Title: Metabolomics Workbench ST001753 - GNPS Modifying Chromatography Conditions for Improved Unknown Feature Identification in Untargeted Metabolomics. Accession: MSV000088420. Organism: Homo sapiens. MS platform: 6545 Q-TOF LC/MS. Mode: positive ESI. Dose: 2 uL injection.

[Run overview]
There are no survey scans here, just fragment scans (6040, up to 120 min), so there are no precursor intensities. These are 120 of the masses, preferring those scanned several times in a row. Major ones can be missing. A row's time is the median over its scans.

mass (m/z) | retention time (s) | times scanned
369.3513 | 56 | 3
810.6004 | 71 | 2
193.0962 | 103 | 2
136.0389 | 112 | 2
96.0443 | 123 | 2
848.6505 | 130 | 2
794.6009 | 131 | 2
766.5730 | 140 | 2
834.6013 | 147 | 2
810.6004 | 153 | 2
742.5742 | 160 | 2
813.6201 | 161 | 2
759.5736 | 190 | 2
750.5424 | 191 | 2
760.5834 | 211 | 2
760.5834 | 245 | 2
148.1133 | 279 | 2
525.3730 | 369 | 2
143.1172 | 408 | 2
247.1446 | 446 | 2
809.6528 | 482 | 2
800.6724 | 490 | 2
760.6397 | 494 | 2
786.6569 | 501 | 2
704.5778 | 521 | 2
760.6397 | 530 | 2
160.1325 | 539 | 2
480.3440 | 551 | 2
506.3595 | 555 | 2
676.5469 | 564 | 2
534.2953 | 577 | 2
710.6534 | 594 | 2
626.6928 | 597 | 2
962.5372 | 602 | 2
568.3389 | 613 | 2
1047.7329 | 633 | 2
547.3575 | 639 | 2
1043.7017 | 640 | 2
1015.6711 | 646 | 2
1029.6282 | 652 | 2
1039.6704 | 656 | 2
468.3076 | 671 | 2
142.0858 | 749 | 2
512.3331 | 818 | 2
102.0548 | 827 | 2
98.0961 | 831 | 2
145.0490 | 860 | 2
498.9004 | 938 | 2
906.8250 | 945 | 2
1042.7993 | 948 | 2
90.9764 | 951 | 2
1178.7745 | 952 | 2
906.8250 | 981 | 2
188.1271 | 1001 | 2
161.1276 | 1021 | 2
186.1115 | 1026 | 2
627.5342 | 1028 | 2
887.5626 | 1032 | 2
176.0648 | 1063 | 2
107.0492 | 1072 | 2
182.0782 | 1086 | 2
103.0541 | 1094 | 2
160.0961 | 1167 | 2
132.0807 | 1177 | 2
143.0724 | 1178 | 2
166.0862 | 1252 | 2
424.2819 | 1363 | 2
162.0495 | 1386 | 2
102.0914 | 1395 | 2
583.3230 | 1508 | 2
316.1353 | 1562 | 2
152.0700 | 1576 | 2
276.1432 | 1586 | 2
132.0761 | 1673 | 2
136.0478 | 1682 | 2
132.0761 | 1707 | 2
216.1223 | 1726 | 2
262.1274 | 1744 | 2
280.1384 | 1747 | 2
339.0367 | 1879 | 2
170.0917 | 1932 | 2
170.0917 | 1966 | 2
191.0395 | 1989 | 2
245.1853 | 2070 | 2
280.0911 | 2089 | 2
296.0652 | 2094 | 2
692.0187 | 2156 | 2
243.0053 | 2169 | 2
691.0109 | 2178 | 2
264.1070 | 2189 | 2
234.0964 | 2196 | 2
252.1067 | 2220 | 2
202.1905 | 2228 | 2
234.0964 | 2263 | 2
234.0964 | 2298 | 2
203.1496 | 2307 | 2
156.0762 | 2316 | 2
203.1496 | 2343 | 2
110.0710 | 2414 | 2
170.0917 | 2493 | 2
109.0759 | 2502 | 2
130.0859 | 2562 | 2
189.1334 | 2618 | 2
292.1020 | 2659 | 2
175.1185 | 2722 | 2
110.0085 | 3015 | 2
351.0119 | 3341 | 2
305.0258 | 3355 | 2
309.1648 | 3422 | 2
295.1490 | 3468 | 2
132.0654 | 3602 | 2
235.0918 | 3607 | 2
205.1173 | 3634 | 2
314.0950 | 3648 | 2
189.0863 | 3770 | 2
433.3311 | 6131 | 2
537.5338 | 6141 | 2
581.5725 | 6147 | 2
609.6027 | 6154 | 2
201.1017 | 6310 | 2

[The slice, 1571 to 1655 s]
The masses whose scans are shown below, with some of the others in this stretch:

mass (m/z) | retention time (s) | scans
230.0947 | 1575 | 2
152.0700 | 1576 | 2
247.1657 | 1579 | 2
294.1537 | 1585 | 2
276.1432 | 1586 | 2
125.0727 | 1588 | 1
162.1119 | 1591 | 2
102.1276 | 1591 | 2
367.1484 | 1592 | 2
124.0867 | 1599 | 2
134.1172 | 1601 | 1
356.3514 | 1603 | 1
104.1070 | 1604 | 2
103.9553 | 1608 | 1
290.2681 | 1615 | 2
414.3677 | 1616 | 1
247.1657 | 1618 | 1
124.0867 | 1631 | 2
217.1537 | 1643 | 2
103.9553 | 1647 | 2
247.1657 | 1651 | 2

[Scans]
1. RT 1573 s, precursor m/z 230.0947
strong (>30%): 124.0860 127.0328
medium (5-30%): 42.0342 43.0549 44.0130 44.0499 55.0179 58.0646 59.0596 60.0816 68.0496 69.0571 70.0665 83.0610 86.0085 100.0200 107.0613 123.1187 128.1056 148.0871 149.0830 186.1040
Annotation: Ion formula C9H16N3O2S+; adduct and structure open.
Peaks: m/z 42.0342 C2H4N+; m/z 43.0549 C3H7+; m/z 44.0130 CH2NO+; m/z 44.0499 C2H6N+; m/z 55.0179 C3H3O+; m/z 58.0646 C3H8N+; m/z 59.0596 C2H7N2+; m/z 60.0816 C3H10N+; m/z 68.0496 C4H6N+; m/z 83.0610 C4H7N2+; m/z 124.0860 C6H10N3+; m/z 127.0328 C5H7N2S+; m/z 148.0871 C8H10N3+; m/z 149.0830 C9H11NO+•

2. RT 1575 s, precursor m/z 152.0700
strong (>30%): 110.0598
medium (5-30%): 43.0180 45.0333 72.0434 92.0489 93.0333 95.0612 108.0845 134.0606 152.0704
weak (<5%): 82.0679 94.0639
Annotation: [M+H]+ of C8H9NO2. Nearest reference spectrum Acetaminophen, C(C)(=O)Nc1ccc(O)cc1; the fit is partial, so an isomer is as likely. The spectrum does not separate it from 2-Acetamidophenol (CC(=O)Nc1ccccc1O).
Peaks: m/z 43.0180 C2H3O+; m/z 92.0489 C6H6N+ loss of C2H4O2; m/z 93.0333 C6H5O+ loss of C2H5NO; m/z 110.0598 C6H8NO+ loss of C2H2O; m/z 134.0606 C8H8NO+ loss of H2O; m/z 152.0704 precursor

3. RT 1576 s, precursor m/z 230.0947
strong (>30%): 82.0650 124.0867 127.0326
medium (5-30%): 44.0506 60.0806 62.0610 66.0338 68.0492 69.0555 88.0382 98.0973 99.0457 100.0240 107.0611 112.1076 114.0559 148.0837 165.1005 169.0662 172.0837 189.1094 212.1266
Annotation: Ion formula C9H16N3O2S+; adduct and structure open.
Peaks: m/z 60.0806 C3H10N+; m/z 62.0610 C2H8NO+; m/z 66.0338 C4H4N+; m/z 68.0492 C4H6N+; m/z 82.0650 C5H8N+; m/z 88.0382 C3H6NO2+; m/z 98.0973 C6H12N+; m/z 107.0611 C6H7N2+; m/z 124.0867 C6H10N3+; m/z 127.0326 C5H7N2S+

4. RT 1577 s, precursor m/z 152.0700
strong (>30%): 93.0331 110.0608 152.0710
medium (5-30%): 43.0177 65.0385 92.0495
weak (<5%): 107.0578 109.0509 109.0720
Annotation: Level 2: Acetaminophen | C8H9NO2 | [M+H]+ | CC(=O)Nc1ccc(O)cc1 Ambiguous: 2-Acetamidophenol (CC(=O)Nc1ccccc1O) fits too.
Peaks: m/z 43.0177 C2H3O+; m/z 65.0385 C5H5+ loss of C3H5NO2; m/z 92.0495 C6H6N+ loss of C2H4O2; m/z 93.0331 C6H5O+ loss of C2H5NO; m/z 110.0608 C6H8NO+ loss of C2H2O; m/z 152.0710 precursor

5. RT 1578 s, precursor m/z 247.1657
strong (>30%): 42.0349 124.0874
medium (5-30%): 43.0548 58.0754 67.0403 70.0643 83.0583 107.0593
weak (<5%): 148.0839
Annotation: Ion formula C12H19N6+; adduct and structure open.
Peaks: m/z 43.0548 C3H7+; m/z 70.0643 C4H8N+; m/z 107.0593 C6H7N2+; m/z 124.0874 C6H10N3+

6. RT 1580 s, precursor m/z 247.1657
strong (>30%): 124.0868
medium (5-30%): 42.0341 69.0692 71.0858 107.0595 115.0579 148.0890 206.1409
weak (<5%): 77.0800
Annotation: Ion formula C12H19N6+; adduct and structure open.
Peaks: m/z 42.0341 C2H4N+; m/z 69.0692 C5H9+; m/z 71.0858 C5H11+; m/z 107.0595 C6H7N2+; m/z 124.0868 C6H10N3+; m/z 206.1409 C10H16N5+ loss of C2H3N

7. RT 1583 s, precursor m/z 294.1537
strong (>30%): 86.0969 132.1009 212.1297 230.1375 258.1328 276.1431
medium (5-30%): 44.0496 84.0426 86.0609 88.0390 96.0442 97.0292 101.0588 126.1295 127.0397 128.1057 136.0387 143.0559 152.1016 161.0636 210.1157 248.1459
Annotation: [M+H]+ of C12H23NO7; a weak lead is CC(C)CC(NC(C=O)C(O)C(O)C(O)CO)C(=O)O or something close to it.
Peaks: m/z 44.0496 C2H6N+; m/z 86.0609 C4H8NO+; m/z 86.0969 C5H12N+; m/z 88.0390 C3H6NO2+; m/z 96.0442 C5H6NO+; m/z 97.0292 C5H5O2+; m/z 101.0588 C5H9O2+; m/z 127.0397 C6H7O3+; m/z 128.1057 C7H14NO+; m/z 132.1009 C6H14NO2+; m/z 136.0387 C7H6NO2+; m/z 230.1375 C11H20NO4+ loss of CH2O2 + H2O; m/z 258.1328 C12H20NO5+ loss of 2 H2O; m/z 276.1431 C12H22NO6+ loss of H2O

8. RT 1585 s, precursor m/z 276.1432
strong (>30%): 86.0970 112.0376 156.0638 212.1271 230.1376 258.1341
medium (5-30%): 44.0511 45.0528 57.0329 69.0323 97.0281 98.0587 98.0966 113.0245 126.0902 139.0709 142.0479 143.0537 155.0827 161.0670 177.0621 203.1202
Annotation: Elutes with scan 7, and together they fit one molecule, C12H23NO7, as [M+H]+ there and [M+H-H2O]+ here. That would make the ion C12H22NO6+.
Peaks: m/z 57.0329 C3H5O+; m/z 69.0323 C4H5O+; m/z 86.0970 C5H12N+; m/z 97.0281 C5H5O2+; m/z 98.0966 C6H12N+; m/z 126.0902 C7H12NO+; m/z 212.1271 C11H18NO3+ loss of CH2O2 + H2O; m/z 230.1376 C11H20NO4+ loss of CH2O2; m/z 258.1341 C12H20NO5+ loss of H2O

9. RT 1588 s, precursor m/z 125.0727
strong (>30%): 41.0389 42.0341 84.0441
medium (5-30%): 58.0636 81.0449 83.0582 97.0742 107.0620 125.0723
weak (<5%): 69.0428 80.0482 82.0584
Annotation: Ion formula C6H9N2O+; adduct and structure open.
Peaks: m/z 41.0389 C3H5+ loss of C3H4N2O; m/z 42.0341 C2H4N+ loss of C4H5NO; m/z 81.0449 C4H5N2+ loss of C2H4O; m/z 84.0441 C4H6NO+ loss of C2H3N

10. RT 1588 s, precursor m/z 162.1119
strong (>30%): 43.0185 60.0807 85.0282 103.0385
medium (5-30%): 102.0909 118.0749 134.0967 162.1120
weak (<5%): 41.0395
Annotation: Ion formula C7H16NO3+; adduct and structure open.
Peaks: m/z 43.0185 C2H3O+; m/z 60.0807 C3H10N+; m/z 85.0282 C4H5O2+; m/z 102.0909 C5H12NO+ loss of C2H4O2; m/z 103.0385 C4H7O3+ loss of C3H9N; m/z 162.1120 precursor

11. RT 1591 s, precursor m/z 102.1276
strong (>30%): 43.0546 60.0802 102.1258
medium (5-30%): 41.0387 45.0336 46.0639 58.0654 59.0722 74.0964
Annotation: Ion formula C6H16N+; adduct and structure open.
Peaks: m/z 41.0387 C3H5+; m/z 43.0546 C3H7+ loss of C3H9N; m/z 58.0654 C3H8N+ loss of C3H8; m/z 60.0802 C3H10N+ loss of C3H6; m/z 74.0964 C4H12N+ loss of C2H4

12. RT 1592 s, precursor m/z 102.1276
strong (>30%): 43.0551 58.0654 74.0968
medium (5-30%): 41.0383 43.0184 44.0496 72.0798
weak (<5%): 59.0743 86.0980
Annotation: Ion formula C6H16N+; adduct and structure open.
Peaks: m/z 41.0383 C3H5+; m/z 43.0551 C3H7+ loss of C3H9N; m/z 44.0496 C2H6N+ loss of C4H10; m/z 58.0654 C3H8N+ loss of C3H8; m/z 72.0798 C4H10N+ loss of C2H6; m/z 74.0968 C4H12N+ loss of C2H4

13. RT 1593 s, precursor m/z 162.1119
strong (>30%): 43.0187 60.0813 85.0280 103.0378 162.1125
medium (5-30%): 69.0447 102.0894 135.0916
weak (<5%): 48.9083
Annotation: Ion formula C7H16NO3+; adduct and structure open. Class: Organonitrogen compounds.
Peaks: m/z 43.0187 C2H3O+; m/z 60.0813 C3H10N+; m/z 85.0280 C4H5O2+; m/z 103.0378 C4H7O3+ loss of C3H9N; m/z 162.1125 precursor

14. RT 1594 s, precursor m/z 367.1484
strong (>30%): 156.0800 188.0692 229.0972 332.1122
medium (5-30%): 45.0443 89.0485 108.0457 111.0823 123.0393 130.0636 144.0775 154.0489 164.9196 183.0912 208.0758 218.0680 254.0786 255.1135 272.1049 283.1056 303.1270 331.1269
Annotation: C17H23N2O7+; most likely C17H22N2O7 as [M+H]+. No structure assigned. This scan alone may not settle the call.
Ranked candidates for C17H22N2O7 [M+H]+: 1-beta-D-Glucopyranosyl-L-tryptophan, NC(Cc1cn(C2OC(CO)C(O)C(O)C2O)c2ccccc12)C(=O)O, p=0.29; O=C(O)C1Cc2c([nH]c3ccccc23)C(C(O)C(O)C(O)C(O)CO)N1, p=0.13; Tryptophan 2-C-mannoside, NC(Cc1c(C2OC(CO)C(O)C(O)C2O)[nH]c2ccccc12)C(=O)O, p=0.05; NC(Cc1c[nH]c2ccccc12)C(=O)OC1C(O)OC(CO)C(O)C1O, p=0.04; not listed, p=0.49
Peaks: m/z 123.0393 C2H7N2O4+; m/z 154.0489 C7H8NO3+; m/z 156.0800 C11H10N+; m/z 183.0912 C12H11N2+; m/z 188.0692 C11H10NO2+; m/z 208.0758 C14H10NO+; m/z 218.0680 C11H10N2O3+•; m/z 229.0972 C13H13N2O2+; m/z 254.0786 C12H14O6+•; m/z 255.1135 C15H15N2O2+; m/z 272.1049 C16H16O4+•; m/z 283.1056 C16H15N2O3+; m/z 331.1269 C17H19N2O5+ loss of 2 H2O; m/z 332.1122 C17H18NO6+ loss of H2O + NH3

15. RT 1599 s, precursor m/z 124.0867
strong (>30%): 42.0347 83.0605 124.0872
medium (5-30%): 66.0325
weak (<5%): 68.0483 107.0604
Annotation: Ion formula C6H10N3+; adduct and structure open.
Peaks: m/z 42.0347 C2H4N+ loss of C4H6N2; m/z 83.0605 C4H7N2+ loss of C2H3N; m/z 124.0872 precursor

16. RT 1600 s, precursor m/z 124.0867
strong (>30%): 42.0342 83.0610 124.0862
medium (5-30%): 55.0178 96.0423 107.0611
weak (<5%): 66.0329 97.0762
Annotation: Ion formula C6H10N3+; adduct and structure open.
Peaks: m/z 42.0342 C2H4N+ loss of C4H6N2; m/z 66.0329 C4H4N+ loss of C2H6N2; m/z 83.0610 C4H7N2+ loss of C2H3N; m/z 97.0762 C5H9N2+ loss of HCN; m/z 107.0611 C6H7N2+ loss of NH3; m/z 124.0862 precursor

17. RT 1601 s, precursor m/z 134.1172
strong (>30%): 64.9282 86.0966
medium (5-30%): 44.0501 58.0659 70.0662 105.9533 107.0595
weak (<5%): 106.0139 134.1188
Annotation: Ion formula probably C6H16NO2+. The call may need more than this one scan.
Peaks: m/z 44.0501 C2H6N+ loss of C4H10O2; m/z 58.0659 C3H8N+ loss of C3H8O2; m/z 86.0966 C5H12N+ loss of CH4O2; m/z 134.1188 precursor

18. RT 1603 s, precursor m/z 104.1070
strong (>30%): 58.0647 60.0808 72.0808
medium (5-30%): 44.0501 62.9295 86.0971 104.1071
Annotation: Ion formula C5H14NO+; adduct and structure open.
Peaks: m/z 44.0501 C2H6N+ loss of C3H8O; m/z 58.0647 C3H8N+ loss of C2H6O; m/z 60.0808 C3H10N+ loss of C2H4O; m/z 72.0808 C4H10N+ loss of CH4O; m/z 86.0971 C5H12N+ loss of H2O; m/z 104.1071 precursor

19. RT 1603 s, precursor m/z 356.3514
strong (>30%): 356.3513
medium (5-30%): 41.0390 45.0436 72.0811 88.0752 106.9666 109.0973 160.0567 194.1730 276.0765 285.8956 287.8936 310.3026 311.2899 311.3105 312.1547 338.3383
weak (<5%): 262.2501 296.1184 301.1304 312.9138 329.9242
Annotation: C22H46NO2+; most likely C22H45NO2 as [M+H]+. No structure assigned.

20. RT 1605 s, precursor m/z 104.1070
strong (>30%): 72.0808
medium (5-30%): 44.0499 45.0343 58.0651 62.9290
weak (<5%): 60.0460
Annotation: Ion formula C5H14NO+; adduct and structure open.
Peaks: m/z 44.0499 C2H6N+ loss of C3H8O; m/z 45.0343 C2H5O+ loss of C3H9N; m/z 58.0651 C3H8N+ loss of C2H6O; m/z 72.0808 C4H10N+ loss of CH4O

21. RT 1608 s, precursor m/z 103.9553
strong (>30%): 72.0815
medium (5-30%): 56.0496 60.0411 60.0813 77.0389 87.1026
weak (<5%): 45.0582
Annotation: No formula scored well. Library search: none.

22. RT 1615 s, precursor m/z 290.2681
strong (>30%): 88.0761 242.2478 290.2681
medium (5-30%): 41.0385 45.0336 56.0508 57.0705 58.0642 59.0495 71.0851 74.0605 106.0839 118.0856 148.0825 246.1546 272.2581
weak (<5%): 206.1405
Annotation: Ion formula C16H36NO3+; adduct and structure open.
Ranked candidates for C16H35NO3 [M+H]+: N,N-bis(2-hydroxyethyl)dodecan-1-amine oxide, CCCCCCCCCCCC[N+]([O-])(CCO)CCO, p=0.52; not listed, p=0.48
Peaks: m/z 41.0385 C3H5+; m/z 45.0336 C2H5O+; m/z 57.0705 C4H9+; m/z 58.0642 C3H8N+; m/z 59.0495 C3H7O+; m/z 71.0851 C5H11+; m/z 74.0605 C3H8NO+; m/z 88.0761 C4H10NO+; m/z 118.0856 C5H12NO2+; m/z 242.2478 C15H32NO+ loss of CH4O2; m/z 272.2581 C16H34NO2+ loss of H2O; m/z 290.2681 precursor

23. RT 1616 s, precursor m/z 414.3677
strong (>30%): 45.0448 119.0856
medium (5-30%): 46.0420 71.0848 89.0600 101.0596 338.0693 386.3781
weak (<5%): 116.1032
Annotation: Tentative formulas, best first: C23H48N3O3+, score 0.66. Top candidate: [M+H]+ of C23H47N3O3. If C23H48N3O3+: assigned ions: 119.0856 C9H11+, 101.0596 C5H9O2+, 71.0848 C5H11+. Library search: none.

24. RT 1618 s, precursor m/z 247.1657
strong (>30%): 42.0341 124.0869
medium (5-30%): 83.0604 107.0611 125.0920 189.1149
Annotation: Ion formula C12H19N6+; adduct and structure open.
Peaks: m/z 42.0341 C2H4N+; m/z 83.0604 C4H7N2+; m/z 107.0611 C6H7N2+; m/z 124.0869 C6H10N3+

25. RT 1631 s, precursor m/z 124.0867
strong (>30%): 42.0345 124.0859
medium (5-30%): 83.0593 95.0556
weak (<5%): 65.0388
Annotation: C6H10N3+; most likely C6H9N3 as [M+H]+. No structure assigned.
Ranked candidates for C6H9N3 [M+H]+: 2,4,6-trimethyl-1,3,5-triazine, Cc1nc(C)nc(C)n1, p=0.35; not listed, p=0.65
Peaks: m/z 42.0345 C2H4N+ loss of C4H6N2; m/z 65.0388 C5H5+ loss of CH5N3; m/z 83.0593 C4H7N2+ loss of C2H3N; m/z 124.0859 precursor

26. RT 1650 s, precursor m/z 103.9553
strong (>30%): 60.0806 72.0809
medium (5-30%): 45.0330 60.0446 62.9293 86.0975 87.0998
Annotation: No formula scored well. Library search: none.

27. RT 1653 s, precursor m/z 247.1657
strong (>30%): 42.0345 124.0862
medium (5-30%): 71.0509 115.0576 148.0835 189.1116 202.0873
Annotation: Ion formula probably C12H19N6+. This ion alone may not settle the call.
Peaks: m/z 42.0345 C2H4N+; m/z 124.0862 C6H10N3+

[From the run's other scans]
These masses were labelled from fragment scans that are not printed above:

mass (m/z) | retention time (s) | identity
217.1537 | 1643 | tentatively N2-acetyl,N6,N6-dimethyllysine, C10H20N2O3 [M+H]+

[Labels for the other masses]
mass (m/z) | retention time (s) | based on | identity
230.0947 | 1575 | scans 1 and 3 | C9H16N3O2S+
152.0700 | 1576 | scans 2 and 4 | putatively Acetaminophen or an isomer, C8H9NO2 [M+H]+
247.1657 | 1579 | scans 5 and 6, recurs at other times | C12H19N6+ (perhaps background, or a peak's tail)
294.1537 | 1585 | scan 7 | tentatively CC(C)CC(NC(C=O)C(O)C(O)C(O)CO)C(=O)O or an isomer, C12H23NO7 [M+H]+
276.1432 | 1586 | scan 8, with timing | probably [M+H-H2O]+ of the molecule that gives 294.1537 (tentatively CC(C)CC(NC(C=O)C(O)C(O)C(O)CO)C(=O)O or an isomer)
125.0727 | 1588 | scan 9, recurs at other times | C6H9N2O+ (perhaps background, or a peak's tail)
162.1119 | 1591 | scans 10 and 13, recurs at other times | C7H16NO3+ (perhaps background, or a peak's tail)
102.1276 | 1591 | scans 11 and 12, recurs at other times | C6H16N+ (perhaps background, or a peak's tail)
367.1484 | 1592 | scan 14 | probably C17H22N2O7 [M+H]+
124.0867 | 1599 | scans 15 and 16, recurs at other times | C6H10N3+ (perhaps background, or a peak's tail)
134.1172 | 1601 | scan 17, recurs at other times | tentatively C6H16NO2+ (perhaps background, or a peak's tail)
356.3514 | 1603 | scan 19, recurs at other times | probably C22H45NO2 [M+H]+ (perhaps background, or a peak's tail)
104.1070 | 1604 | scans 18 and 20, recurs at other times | C5H14NO+ (perhaps background, or a peak's tail)
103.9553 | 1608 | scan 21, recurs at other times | unassigned (perhaps background, or a peak's tail)
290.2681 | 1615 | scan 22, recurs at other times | C16H36NO3+ (perhaps background, or a peak's tail)
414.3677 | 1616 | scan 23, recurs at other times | unassigned (perhaps background, or a peak's tail)
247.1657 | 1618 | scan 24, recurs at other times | C12H19N6+ (perhaps background, or a peak's tail)
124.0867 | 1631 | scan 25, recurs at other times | probably C6H9N3 [M+H]+ (perhaps background, or a peak's tail)
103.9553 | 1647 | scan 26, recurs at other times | unassigned (perhaps background, or a peak's tail)
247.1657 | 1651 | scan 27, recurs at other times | tentatively C12H19N6+ (perhaps background, or a peak's tail)

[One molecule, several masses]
- At 1585 s, 2 masses probably come from one molecule, tentatively CC(C)CC(NC(C=O)C(O)C(O)C(O)CO)C(=O)O or an isomer (C12H23NO7): 294.1537 [M+H]+ and 276.1432 [M+H-H2O]+.